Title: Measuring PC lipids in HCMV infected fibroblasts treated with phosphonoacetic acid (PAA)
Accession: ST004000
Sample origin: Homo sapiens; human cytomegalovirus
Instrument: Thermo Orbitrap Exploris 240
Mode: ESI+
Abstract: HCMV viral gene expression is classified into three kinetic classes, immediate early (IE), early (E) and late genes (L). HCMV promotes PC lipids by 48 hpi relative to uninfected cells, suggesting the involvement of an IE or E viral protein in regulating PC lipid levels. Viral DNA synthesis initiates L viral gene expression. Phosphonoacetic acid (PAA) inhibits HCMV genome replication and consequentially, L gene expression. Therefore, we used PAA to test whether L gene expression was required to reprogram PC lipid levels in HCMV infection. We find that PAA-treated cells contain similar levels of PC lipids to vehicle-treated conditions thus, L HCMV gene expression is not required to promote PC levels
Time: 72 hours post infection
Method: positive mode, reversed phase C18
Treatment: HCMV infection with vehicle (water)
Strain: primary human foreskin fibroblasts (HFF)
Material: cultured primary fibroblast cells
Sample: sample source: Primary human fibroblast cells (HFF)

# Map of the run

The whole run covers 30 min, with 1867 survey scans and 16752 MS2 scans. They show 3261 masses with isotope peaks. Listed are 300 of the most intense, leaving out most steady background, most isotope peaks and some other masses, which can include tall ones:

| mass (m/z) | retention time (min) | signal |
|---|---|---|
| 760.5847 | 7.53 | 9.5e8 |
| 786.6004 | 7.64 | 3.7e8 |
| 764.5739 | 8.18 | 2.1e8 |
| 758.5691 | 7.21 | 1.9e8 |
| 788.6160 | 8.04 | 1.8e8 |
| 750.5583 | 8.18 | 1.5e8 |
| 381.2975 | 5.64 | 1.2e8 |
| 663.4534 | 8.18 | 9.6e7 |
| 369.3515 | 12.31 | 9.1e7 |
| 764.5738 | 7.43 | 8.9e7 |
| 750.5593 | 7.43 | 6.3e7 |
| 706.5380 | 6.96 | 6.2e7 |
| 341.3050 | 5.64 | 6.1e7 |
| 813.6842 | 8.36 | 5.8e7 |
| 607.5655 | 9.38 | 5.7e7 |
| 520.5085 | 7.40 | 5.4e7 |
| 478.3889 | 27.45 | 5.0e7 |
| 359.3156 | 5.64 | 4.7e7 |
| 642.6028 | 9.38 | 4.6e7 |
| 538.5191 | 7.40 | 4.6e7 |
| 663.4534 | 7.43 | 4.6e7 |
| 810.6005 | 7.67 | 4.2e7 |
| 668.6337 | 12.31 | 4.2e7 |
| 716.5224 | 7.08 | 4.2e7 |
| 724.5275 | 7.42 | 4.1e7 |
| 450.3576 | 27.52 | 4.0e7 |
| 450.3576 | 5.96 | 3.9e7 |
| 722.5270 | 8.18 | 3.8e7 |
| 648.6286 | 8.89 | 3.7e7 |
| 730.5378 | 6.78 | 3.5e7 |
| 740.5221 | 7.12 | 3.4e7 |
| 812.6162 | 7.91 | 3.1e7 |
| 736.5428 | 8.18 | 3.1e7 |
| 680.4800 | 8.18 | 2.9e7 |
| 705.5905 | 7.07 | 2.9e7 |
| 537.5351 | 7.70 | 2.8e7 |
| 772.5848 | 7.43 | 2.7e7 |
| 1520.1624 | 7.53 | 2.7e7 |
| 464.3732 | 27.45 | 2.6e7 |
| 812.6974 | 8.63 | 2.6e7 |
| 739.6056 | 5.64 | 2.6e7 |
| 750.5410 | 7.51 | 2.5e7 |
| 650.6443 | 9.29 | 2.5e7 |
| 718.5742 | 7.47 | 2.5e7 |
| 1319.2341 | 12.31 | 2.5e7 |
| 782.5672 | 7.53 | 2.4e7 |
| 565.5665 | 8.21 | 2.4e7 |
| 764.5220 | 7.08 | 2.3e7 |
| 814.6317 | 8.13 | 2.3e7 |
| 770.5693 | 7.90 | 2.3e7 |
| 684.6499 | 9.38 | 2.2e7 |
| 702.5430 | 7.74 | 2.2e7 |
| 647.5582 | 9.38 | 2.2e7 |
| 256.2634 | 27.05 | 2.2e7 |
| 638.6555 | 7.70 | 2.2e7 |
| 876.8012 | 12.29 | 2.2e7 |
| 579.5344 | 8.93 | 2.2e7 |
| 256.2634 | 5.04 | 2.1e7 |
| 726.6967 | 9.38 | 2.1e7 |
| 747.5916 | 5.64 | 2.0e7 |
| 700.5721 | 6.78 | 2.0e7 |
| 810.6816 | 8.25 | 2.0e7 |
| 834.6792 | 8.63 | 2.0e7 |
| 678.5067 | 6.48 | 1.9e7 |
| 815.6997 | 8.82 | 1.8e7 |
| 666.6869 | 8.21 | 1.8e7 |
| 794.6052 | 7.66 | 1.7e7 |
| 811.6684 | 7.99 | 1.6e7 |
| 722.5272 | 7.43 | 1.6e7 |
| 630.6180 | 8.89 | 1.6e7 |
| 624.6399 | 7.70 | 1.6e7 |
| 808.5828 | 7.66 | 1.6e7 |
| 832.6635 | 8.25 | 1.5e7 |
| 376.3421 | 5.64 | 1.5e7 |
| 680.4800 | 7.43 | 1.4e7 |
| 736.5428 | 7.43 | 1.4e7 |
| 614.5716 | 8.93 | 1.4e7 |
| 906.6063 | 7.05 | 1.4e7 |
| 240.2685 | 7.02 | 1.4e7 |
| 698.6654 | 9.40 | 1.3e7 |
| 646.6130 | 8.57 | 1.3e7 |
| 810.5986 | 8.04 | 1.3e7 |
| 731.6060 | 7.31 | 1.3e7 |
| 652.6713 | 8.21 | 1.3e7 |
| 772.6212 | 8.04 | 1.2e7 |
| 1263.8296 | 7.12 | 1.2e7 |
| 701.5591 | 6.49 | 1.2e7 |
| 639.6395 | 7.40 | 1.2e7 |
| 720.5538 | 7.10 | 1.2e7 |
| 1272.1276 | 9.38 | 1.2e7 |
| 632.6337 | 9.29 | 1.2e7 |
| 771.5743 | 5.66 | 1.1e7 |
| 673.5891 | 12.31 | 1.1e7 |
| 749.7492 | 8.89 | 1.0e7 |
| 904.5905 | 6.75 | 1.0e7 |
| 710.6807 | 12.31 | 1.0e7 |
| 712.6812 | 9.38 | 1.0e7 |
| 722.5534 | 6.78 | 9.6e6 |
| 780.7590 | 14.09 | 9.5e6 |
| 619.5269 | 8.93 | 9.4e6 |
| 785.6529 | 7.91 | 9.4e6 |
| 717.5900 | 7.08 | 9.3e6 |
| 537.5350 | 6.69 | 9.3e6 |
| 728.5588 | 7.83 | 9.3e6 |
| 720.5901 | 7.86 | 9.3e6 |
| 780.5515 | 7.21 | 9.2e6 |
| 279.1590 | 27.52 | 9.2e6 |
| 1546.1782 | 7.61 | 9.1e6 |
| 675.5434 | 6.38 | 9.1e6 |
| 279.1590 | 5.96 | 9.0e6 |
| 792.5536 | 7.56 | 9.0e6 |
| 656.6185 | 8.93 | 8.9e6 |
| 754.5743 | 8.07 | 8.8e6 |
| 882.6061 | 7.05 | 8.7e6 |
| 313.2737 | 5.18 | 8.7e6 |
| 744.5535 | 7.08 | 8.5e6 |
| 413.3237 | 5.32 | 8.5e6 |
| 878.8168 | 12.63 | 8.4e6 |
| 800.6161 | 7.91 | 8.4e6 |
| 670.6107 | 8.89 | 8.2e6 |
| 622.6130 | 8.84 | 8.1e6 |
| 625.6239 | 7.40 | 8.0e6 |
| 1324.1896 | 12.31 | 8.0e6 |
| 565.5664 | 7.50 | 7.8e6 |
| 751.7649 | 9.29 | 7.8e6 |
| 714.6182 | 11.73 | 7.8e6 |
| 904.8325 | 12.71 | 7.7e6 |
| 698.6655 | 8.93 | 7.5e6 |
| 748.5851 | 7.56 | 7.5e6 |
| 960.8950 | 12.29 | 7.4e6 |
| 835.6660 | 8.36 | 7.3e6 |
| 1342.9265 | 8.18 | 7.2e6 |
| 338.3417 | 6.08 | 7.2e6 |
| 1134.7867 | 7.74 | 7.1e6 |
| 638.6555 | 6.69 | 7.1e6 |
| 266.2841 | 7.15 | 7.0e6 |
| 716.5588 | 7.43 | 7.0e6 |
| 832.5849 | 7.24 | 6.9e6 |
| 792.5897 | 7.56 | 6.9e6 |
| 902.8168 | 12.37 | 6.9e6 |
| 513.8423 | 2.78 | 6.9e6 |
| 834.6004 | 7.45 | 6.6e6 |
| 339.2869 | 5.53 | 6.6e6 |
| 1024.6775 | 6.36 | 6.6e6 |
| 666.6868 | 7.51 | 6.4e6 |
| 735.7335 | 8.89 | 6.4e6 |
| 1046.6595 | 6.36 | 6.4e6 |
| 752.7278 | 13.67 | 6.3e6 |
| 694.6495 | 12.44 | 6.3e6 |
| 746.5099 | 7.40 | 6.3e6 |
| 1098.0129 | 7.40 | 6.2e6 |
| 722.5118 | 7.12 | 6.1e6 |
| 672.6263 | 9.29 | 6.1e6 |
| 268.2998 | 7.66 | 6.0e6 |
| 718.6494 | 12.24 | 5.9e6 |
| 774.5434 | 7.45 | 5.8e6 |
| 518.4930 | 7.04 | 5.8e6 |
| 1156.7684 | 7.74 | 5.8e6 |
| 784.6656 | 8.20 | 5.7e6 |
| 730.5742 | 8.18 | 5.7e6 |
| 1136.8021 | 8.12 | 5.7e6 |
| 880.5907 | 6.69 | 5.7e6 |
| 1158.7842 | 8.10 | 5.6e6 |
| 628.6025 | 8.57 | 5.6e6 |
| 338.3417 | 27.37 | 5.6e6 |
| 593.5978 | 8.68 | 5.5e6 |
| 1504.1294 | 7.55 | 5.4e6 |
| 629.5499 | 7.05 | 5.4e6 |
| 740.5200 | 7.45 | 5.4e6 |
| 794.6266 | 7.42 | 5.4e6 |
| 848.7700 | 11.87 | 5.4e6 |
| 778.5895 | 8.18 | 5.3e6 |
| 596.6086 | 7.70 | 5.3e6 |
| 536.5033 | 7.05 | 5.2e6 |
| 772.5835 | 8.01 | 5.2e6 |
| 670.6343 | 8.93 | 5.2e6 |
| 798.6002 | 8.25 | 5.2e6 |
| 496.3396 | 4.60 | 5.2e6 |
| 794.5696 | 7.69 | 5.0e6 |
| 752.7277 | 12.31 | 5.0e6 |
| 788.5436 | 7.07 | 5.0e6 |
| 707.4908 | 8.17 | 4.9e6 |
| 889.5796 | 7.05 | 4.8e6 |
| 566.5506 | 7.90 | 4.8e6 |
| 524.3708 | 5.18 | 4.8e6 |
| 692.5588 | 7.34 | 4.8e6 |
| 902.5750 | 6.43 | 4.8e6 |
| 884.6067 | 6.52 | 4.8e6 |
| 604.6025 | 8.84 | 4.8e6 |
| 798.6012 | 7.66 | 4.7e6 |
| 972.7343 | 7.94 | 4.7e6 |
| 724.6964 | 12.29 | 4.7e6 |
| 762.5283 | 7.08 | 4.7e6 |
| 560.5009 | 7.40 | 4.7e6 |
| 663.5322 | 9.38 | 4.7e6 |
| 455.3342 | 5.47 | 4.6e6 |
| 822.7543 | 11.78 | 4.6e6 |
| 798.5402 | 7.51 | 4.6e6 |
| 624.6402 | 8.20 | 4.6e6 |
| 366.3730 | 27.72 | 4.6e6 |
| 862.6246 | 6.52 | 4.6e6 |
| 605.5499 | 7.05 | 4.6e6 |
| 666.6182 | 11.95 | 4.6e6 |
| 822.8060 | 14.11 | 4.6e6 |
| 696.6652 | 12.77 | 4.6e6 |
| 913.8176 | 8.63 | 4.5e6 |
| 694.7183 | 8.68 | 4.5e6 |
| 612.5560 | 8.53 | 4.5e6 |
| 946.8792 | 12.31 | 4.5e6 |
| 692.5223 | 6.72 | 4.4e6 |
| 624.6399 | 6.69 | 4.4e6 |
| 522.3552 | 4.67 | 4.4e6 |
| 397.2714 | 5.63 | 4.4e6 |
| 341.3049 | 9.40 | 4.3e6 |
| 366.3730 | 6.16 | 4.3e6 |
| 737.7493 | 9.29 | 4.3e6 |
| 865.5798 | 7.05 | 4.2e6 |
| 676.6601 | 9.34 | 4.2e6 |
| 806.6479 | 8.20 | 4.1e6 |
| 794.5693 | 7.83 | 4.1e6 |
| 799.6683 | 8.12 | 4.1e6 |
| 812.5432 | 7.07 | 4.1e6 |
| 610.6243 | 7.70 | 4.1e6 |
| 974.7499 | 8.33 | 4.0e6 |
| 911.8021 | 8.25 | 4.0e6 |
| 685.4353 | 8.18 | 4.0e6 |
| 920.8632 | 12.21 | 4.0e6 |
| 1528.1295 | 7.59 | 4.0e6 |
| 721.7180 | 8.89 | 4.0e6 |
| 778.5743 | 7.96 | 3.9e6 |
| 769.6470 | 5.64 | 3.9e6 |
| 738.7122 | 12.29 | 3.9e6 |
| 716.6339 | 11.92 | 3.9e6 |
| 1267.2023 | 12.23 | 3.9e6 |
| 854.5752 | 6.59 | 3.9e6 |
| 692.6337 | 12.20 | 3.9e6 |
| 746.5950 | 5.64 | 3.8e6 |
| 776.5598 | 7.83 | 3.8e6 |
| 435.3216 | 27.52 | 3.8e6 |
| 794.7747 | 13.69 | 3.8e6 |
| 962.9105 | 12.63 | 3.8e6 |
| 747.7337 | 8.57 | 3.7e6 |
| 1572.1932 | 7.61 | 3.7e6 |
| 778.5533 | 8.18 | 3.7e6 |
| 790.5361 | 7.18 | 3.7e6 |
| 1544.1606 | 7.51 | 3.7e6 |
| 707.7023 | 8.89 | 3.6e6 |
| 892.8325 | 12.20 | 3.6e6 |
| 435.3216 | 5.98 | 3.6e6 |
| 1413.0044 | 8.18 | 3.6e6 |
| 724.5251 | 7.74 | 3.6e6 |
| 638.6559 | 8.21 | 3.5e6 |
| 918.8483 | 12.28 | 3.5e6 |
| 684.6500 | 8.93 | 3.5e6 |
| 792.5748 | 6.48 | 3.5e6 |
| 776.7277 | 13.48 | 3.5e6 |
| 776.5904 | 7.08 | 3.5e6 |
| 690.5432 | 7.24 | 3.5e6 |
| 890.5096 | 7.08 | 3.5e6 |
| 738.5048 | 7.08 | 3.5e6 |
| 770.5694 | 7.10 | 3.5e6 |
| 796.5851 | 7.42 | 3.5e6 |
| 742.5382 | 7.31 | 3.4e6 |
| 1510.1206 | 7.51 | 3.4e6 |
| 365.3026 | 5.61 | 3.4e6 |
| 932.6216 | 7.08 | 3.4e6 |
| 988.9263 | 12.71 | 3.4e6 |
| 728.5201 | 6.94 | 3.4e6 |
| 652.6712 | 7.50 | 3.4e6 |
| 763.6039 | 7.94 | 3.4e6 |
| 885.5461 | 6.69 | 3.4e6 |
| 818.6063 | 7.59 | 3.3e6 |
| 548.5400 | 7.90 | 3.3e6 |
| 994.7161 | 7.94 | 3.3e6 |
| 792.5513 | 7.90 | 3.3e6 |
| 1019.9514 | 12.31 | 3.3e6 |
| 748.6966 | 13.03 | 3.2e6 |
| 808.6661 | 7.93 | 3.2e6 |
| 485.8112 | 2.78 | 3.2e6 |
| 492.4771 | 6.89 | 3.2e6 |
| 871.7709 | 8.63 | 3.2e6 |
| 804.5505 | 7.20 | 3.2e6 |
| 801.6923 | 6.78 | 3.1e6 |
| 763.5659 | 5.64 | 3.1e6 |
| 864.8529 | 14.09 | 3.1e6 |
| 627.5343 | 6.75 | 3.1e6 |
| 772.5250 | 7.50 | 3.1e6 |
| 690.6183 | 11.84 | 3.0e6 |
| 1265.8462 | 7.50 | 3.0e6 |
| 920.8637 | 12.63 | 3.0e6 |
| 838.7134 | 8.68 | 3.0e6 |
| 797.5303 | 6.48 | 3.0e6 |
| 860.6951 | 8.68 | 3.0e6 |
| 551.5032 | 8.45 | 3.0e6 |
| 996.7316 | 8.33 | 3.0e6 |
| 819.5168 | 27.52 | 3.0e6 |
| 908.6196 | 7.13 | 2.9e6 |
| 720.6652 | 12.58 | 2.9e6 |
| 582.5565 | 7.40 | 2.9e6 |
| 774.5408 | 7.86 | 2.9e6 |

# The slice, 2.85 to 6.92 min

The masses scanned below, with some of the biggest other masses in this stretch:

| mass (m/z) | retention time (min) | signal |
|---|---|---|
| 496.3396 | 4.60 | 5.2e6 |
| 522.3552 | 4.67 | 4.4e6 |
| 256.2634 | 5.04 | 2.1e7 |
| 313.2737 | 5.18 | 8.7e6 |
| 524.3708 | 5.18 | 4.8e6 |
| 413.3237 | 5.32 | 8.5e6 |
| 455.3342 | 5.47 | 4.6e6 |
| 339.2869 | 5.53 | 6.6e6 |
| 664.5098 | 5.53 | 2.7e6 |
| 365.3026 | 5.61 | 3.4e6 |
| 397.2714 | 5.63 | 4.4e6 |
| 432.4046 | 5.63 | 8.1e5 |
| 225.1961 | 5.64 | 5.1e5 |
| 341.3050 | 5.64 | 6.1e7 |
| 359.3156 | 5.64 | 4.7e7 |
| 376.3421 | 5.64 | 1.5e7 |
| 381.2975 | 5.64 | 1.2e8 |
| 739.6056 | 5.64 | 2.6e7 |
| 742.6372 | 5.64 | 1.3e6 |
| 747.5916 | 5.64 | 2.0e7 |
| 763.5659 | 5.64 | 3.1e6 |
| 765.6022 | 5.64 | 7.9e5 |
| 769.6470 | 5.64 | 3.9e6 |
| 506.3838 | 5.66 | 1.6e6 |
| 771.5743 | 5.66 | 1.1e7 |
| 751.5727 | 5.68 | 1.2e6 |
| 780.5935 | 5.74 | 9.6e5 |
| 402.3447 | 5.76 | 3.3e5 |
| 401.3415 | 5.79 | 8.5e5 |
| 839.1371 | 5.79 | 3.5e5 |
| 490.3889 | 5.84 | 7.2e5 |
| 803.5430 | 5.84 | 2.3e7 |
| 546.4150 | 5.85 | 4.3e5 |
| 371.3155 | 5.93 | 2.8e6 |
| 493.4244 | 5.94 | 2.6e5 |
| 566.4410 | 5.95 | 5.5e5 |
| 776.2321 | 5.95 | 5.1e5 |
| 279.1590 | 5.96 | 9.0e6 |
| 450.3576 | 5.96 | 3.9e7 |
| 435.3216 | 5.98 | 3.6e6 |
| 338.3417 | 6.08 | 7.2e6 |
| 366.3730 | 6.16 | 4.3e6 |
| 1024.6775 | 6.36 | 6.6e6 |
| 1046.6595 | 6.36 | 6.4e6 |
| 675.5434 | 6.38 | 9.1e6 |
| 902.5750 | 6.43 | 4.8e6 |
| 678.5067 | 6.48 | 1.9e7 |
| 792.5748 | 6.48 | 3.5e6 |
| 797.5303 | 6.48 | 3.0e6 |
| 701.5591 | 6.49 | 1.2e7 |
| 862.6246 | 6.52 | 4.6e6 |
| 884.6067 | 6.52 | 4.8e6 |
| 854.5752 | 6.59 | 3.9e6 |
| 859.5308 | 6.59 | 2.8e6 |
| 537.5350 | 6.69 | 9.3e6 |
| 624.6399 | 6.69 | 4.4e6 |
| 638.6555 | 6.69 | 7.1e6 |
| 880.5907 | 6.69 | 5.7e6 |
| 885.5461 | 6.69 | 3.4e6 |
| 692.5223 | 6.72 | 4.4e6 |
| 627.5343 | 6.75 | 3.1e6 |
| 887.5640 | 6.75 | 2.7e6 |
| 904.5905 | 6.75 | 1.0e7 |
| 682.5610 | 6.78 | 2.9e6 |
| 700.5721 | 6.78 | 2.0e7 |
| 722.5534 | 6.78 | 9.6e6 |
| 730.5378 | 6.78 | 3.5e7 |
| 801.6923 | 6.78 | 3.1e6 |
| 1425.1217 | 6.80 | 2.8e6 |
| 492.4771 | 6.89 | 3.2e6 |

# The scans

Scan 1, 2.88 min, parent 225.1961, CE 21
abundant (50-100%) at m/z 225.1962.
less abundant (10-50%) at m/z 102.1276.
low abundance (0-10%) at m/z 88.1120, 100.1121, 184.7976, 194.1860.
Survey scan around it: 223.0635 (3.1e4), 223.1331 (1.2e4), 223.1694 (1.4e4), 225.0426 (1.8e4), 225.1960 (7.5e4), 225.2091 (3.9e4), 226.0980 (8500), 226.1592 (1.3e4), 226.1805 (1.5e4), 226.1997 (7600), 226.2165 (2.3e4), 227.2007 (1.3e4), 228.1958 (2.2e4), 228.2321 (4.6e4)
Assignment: Likely formula C13H24N2O ([M+H]+, ion C13H25N2O+). Confidence 0.78.
Candidates for C13H24N2O [M+H]+, with the chance of each:
- Dicyclohexylurea, O=C(NC1CCCCC1)NC1CCCCC1 41%
- not listed 59%

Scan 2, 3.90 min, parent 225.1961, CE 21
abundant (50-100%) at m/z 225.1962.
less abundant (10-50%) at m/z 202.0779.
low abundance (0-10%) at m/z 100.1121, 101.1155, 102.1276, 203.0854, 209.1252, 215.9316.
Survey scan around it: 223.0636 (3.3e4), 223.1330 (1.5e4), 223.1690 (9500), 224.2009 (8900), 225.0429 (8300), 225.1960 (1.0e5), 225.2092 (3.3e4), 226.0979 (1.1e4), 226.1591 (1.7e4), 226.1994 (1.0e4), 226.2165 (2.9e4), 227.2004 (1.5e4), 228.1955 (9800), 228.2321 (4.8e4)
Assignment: Best ion formula, uncertain: C13H25N2O+.

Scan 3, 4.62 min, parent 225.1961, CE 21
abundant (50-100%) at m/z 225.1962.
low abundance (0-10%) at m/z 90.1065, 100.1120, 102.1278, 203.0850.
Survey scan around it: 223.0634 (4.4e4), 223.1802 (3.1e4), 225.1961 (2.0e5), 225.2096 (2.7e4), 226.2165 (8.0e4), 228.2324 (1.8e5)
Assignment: Assigned ions: 102.1278 C6H16N+, 100.1120 C6H14N+. Best ion formula, uncertain: C13H25N2O+. Confidence 0.72.
Candidates for C13H24N2O [M+H]+, with the chance of each:
- Dicyclohexylurea, O=C(NC1CCCCC1)NC1CCCCC1 21%
- not listed 79%

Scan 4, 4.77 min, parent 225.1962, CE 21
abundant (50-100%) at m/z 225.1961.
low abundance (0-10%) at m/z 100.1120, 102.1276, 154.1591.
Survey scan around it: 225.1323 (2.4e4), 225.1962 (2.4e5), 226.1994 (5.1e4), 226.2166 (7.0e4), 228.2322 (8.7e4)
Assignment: Likely formula C13H24N2O ([M+H]+, ion C13H25N2O+). Confidence 0.78.
Candidates for C13H24N2O [M+H]+, with the chance of each:
- Dicyclohexylurea, O=C(NC1CCCCC1)NC1CCCCC1 36%
- not listed 64%

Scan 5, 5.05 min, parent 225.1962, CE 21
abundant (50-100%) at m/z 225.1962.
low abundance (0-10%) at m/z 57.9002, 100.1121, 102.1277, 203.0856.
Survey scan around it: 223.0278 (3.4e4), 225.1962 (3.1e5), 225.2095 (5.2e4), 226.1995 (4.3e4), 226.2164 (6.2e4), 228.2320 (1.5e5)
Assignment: Peaks explained: 102.1277 C6H16N+, 100.1121 C6H14N+. Best ion formula, uncertain: C13H25N2O+. Confidence 0.72.
Candidates for C13H24N2O [M+H]+, with the chance of each:
- Dicyclohexylurea, O=C(NC1CCCCC1)NC1CCCCC1 21%
- not listed 79%

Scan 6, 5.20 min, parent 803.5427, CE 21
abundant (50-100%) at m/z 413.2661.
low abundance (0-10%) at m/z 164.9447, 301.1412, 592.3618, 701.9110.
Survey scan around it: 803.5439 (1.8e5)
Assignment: Best ion formula, uncertain: C48H76NaO8+. Confidence 0.89. Likely class: Steroids and steroid derivatives.

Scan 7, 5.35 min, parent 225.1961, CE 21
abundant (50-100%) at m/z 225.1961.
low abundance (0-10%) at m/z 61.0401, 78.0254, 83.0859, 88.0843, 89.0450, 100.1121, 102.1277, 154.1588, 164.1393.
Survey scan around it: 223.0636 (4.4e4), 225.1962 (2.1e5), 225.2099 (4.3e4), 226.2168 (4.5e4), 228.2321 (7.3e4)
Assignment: Best ion formula, uncertain: C13H25N2O+. Confidence 0.87.

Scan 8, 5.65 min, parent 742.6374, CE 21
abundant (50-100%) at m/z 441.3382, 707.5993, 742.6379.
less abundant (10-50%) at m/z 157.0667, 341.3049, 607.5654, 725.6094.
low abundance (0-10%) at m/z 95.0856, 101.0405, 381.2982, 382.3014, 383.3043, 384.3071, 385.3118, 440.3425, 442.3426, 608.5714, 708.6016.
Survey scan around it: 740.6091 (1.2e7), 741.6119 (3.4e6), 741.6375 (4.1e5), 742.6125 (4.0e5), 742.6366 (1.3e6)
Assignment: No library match. Formula: undetermined. Losses from the precursor: NH3 to 725.6094, H2O + NH3 to 707.5993.

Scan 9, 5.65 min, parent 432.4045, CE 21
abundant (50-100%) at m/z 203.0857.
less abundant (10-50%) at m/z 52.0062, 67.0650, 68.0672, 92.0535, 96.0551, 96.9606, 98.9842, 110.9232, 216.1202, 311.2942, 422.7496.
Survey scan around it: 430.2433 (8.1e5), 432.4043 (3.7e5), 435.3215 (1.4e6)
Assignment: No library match. Formula candidates: C25H54NO4+, score 0.09.

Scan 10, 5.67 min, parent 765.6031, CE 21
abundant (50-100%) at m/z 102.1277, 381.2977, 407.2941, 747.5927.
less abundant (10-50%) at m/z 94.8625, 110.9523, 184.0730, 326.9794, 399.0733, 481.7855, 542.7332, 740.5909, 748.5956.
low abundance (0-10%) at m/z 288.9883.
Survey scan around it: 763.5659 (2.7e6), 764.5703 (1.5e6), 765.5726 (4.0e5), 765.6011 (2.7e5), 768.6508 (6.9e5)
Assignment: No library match. Formula: undetermined. Losses from the precursor: H2O to 747.5927. The spectrum may be mixed.

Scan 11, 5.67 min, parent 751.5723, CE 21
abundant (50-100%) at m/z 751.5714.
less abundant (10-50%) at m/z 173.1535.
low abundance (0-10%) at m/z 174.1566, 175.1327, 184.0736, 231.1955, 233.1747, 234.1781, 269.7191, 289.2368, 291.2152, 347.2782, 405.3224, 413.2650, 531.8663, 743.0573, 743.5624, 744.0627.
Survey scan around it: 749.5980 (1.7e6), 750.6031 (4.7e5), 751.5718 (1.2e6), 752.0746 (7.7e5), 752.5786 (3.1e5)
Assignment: Reads as multiply charged ion. This ion alone may not settle the call. Confidence 0.90.

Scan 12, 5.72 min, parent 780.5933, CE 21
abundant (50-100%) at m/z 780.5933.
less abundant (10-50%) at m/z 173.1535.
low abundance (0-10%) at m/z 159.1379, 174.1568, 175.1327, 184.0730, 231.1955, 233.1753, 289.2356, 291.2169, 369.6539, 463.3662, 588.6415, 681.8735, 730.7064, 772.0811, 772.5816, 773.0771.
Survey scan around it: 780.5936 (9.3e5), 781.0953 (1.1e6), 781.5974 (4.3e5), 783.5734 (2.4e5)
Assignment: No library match. Formula: undetermined. The spectrum may be mixed.

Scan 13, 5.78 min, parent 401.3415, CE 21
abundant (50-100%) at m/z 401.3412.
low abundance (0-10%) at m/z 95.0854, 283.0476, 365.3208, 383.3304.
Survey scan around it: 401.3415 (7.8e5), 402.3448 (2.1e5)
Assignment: Likely formula C27H44O2 ([M+H]+, ion C27H45O2+). Confidence 0.78. Likely class: Steroids and steroid derivatives.
Candidates for C27H44O2 [M+H]+, with the chance of each:
- alfacalcidol, C=C1C(=CC=C2CCCC3(C)C2CCC3C(C)CCCC(C)C)CC(O)CC1O 37%
- cholesta-5,7-dien-3beta,25-diol, CC(CCCC(C)(C)O)C1CCC2C3=CC=C4CC(O)CCC4(C)C3CCC21C 11%
- cholesta-5,7-dien-3beta,24S-diol, CC(C)C(O)CCC(C)C1CCC2C3=CC=C4CC(O)CCC4(C)C3CCC21C 9%
- Cholesta-5,7-diene-1,3-diol, CC(C)CCCC(C)C1CCC2C3=CC=C4CC(O)CC(O)C4(C)C3CCC21C 6%
- Colestolone, CC(C)CCCC(C)C1CC(=O)C2=C3CCC4CC(O)CCC4(C)C3CCC21C 4%
- not listed 33%

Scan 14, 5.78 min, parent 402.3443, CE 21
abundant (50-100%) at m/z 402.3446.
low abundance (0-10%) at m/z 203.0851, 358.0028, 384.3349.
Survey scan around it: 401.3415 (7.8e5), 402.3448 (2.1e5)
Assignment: Composition C27H45O2+; not identified further. The selected precursor is its M+1 isotope peak.

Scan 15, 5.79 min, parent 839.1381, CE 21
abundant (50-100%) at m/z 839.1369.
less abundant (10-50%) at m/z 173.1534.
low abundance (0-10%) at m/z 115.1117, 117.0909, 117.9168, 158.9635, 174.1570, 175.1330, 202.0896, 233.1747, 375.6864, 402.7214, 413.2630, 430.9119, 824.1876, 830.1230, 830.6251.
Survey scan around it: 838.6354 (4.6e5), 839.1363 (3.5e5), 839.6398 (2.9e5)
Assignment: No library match. Formula: undetermined. The spectrum may be mixed.

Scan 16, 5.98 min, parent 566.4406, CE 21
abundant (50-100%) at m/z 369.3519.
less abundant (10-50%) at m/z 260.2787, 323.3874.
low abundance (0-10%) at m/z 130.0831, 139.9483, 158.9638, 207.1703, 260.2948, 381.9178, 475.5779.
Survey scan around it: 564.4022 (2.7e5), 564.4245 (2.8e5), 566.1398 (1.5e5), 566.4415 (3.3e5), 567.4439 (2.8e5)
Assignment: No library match. Formula: undetermined.

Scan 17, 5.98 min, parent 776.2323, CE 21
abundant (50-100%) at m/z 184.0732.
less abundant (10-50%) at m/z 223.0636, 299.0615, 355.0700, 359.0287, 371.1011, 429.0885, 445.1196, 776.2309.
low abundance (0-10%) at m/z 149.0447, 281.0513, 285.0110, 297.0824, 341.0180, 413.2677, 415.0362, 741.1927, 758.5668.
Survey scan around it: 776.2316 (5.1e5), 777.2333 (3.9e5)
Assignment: Reads as siloxane background ion. Confidence 0.95.

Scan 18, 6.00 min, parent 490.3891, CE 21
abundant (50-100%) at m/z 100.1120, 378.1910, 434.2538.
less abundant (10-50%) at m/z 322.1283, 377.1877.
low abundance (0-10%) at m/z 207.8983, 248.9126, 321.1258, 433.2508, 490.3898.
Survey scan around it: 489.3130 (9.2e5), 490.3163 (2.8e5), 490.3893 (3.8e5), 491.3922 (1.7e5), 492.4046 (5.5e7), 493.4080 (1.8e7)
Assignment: Best ion formula, uncertain: C30H52NO4+. This scan alone may not settle the call.

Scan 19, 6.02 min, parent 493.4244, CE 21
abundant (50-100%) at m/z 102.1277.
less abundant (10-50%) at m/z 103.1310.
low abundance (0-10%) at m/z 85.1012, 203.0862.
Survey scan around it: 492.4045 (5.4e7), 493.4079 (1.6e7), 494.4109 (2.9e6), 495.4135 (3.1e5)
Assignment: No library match. Formula: undetermined.

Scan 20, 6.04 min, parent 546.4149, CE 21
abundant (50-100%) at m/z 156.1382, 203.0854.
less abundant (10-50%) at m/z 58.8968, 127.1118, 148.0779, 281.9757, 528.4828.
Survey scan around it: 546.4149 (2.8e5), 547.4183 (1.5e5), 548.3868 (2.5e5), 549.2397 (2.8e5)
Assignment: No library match. Formula candidates: C33H56NO5+, score 0.61. If C33H56NO5+: assigned product ions: 203.0854 C16H11+, 156.1382 C9H18NO+, 127.1118 C8H15O+.

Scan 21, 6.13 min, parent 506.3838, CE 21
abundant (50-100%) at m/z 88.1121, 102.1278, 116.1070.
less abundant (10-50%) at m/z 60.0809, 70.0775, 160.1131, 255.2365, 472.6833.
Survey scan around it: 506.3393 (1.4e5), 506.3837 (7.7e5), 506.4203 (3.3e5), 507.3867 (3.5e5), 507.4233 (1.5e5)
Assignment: Fragment formulas: 102.1278 C6H16N+, 88.1121 C5H14N+. Best ion formula, uncertain: C30H52NO5+. Confidence 0.84.

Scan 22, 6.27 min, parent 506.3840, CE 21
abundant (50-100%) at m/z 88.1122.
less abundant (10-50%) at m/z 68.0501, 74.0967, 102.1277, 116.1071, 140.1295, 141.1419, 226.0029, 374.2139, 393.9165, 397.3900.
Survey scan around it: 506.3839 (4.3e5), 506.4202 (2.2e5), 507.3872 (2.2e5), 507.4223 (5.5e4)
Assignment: Best ion formula, uncertain: C30H52NO5+. Confidence 0.85.

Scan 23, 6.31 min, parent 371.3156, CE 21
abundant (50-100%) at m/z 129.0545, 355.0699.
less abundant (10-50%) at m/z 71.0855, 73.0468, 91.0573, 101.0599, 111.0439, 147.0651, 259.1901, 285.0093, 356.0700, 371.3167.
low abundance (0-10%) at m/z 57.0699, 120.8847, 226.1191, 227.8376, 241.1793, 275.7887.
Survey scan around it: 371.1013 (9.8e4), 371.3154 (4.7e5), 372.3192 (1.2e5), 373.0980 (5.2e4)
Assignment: [M+H]+ of C22H42O4; best candidate, uncertain: Di(2-ethylhexyl) adipate, CCCCC(CC)COC(=O)CCCCC(=O)OCC(CC)CCCC. Confidence 0.70. Likely class: Fatty Acyls.
Candidates for C22H42O4 [M+H]+, with the chance of each:
- Di(2-ethylhexyl) adipate, CCCCC(CC)COC(=O)CCCCC(=O)OCC(CC)CCCC 70%
- Dioctyl adipate, CCCCCCCCOC(=O)CCCCC(=O)OCCCCCCCC 7%
- not listed 23%

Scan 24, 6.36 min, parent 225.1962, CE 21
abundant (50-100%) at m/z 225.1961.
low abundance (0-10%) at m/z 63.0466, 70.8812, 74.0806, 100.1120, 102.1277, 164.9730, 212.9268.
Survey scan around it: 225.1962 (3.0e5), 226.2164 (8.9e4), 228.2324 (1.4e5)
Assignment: Assigned product ions: 102.1277 C6H16N+, 100.1120 C6H14N+. [M+H]+ of C13H24N2O; best candidate, uncertain: Dicyclohexylurea, O=C(NC1CCCCC1)NC1CCCCC1. Confidence 0.52.
Candidates for C13H24N2O [M+H]+, with the chance of each:
- Dicyclohexylurea, O=C(NC1CCCCC1)NC1CCCCC1 52%
- not listed 48%

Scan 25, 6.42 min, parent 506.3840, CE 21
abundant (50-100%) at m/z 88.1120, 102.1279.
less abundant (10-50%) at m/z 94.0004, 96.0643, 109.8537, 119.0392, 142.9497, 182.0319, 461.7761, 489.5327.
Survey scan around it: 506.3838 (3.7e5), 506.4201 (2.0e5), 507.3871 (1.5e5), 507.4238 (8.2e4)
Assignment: Peaks explained: 102.1279 C6H16N+, 88.1120 C5H14N+. Best ion formula, uncertain: C30H52NO5+. Much of the strong signal is not assigned to this ion.

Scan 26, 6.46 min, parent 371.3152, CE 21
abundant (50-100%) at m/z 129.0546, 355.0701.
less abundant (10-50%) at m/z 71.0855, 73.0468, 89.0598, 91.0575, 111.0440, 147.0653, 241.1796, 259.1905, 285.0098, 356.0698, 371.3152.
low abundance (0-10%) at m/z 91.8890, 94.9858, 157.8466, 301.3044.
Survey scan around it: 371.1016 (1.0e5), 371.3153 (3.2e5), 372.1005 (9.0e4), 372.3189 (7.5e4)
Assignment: Reads as siloxane background ion. This scan alone may not settle the call. Confidence 0.93.

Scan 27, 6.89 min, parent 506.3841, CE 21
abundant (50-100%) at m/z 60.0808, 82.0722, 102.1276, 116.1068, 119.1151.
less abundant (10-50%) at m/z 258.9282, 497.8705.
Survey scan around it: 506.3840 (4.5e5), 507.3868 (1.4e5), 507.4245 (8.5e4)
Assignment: Composition C30H52NO5+; not identified further. Confidence 0.97.

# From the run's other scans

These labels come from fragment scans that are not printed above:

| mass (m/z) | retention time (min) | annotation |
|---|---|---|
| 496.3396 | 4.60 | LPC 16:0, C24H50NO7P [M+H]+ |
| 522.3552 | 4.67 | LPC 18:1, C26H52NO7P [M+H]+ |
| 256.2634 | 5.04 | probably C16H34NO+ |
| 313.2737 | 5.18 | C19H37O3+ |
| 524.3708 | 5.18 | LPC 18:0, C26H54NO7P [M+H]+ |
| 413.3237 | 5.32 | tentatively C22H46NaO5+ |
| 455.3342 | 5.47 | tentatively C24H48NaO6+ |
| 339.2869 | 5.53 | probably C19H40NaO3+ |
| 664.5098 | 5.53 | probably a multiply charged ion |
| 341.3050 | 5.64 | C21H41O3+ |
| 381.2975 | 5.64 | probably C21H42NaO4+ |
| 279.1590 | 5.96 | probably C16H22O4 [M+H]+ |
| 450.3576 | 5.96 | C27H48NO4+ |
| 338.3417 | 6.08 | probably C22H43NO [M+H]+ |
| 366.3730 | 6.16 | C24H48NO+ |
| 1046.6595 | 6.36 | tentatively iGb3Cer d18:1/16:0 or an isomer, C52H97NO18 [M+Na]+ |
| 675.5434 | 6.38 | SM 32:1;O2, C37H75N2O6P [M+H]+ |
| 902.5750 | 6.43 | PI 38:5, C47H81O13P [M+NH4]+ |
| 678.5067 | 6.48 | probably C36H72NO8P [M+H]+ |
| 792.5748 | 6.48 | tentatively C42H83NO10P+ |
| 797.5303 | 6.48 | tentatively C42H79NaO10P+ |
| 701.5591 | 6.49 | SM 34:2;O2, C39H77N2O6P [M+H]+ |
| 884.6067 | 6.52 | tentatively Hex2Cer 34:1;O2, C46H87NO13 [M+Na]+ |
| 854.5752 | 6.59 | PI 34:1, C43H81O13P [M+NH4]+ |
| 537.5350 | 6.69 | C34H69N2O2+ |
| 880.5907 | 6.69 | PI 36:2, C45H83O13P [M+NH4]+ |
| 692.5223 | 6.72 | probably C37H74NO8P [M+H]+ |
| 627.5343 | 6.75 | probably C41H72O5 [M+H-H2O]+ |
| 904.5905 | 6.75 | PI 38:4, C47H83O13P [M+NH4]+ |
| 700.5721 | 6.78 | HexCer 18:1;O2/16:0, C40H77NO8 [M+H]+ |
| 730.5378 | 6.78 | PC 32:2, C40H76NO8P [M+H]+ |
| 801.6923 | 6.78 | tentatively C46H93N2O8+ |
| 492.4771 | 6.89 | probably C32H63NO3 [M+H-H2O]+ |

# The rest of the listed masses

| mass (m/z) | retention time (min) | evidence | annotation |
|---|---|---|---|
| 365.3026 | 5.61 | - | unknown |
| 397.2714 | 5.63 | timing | probably [M+K]+ of the molecule that gives 381.2975 (C21H42O4) |
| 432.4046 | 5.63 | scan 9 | unknown |
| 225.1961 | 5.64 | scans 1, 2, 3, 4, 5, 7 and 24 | tentatively Dicyclohexylurea, C13H24N2O [M+H]+, usually a lab contaminant |
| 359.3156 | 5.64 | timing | probably [M+H]+ of the molecule that gives 381.2975 (C21H42O4) |
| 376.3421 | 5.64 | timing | probably [M+NH4]+ of the molecule that gives 381.2975 (C21H42O4) |
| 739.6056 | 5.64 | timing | probably [2M+Na]+ of the molecule that gives 381.2975 (C21H42O4) |
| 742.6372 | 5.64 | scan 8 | unknown |
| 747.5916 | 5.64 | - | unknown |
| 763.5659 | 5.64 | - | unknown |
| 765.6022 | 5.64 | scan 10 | unknown |
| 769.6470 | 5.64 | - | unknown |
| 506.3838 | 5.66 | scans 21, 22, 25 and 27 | tentatively C30H52NO5+ |
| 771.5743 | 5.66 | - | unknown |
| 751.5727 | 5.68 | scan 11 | probably a multiply charged ion |
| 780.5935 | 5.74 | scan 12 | unknown |
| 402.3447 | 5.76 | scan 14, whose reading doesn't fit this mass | unknown |
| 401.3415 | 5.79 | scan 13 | probably C27H44O2 [M+H]+ |
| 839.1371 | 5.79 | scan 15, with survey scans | probably an isotope peak of 838.6357 |
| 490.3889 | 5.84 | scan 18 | tentatively C30H52NO4+ |
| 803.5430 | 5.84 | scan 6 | tentatively C48H76NaO8+ |
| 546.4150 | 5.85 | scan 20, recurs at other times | unknown (perhaps background, or a peak's tail) |
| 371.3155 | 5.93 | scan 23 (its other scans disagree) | tentatively Di(2-ethylhexyl) adipate, C22H42O4 [M+H]+, usually a lab contaminant |
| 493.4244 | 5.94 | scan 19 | unknown |
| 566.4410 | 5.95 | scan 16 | unknown |
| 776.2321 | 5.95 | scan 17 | probably a siloxane background ion |
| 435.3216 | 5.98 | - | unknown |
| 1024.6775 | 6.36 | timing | probably [M+H]+ of the molecule that gives 1046.6595 (tentatively iGb3Cer d18:1/16:0 or an isomer) |
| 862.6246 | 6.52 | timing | probably [M+H]+ of the molecule that gives 884.6067 (tentatively Hex2Cer 34:1;O2) |
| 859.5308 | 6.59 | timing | probably [M+Na]+ of the molecule that gives 854.5752 (PI 34:1) |
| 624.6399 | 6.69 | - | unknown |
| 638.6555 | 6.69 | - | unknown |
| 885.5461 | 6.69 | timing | probably [M+Na]+ of the molecule that gives 880.5907 (PI 36:2) |
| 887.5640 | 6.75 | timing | probably [M+H]+ of the molecule that gives 904.5905 (PI 38:4) |
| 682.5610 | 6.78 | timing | probably [M+H-H2O]+ of the molecule that gives 700.5721 (HexCer 18:1;O2/16:0) |
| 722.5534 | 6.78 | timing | probably [M+Na]+ of the molecule that gives 700.5721 (HexCer 18:1;O2/16:0) |
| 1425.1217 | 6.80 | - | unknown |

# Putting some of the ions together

- At 5.64 min, 5 masses probably come from one molecule, C21H42O4: 381.2975 [M+Na]+, 359.3156 [M+H]+, 376.3421 [M+NH4]+, 397.2714 [M+K]+ and 739.6056 [2M+Na]+.
- At 6.36 min, 2 masses probably come from one molecule, tentatively iGb3Cer d18:1/16:0 or an isomer (C52H97NO18): 1046.6595 [M+Na]+ and 1024.6775 [M+H]+.
- At 6.52 min, 2 masses probably come from one molecule, tentatively Hex2Cer 34:1;O2 (C46H87NO13): 884.6067 [M+Na]+ and 862.6246 [M+H]+.
- At 6.59 min, 2 masses probably come from one molecule, PI 34:1 (C43H81O13P): 854.5752 [M+NH4]+ and 859.5308 [M+Na]+.
- At 6.69 min, 2 masses probably come from one molecule, PI 36:2 (C45H83O13P): 880.5907 [M+NH4]+ and 885.5461 [M+Na]+.
- At 6.75 min, 2 masses probably come from one molecule, PI 38:4 (C47H83O13P): 904.5905 [M+NH4]+ and 887.5640 [M+H]+.
- At 6.78 min, 3 masses probably come from one molecule, HexCer 18:1;O2/16:0 (C40H77NO8): 700.5721 [M+H]+, 722.5534 [M+Na]+ and 682.5610 [M+H-H2O]+.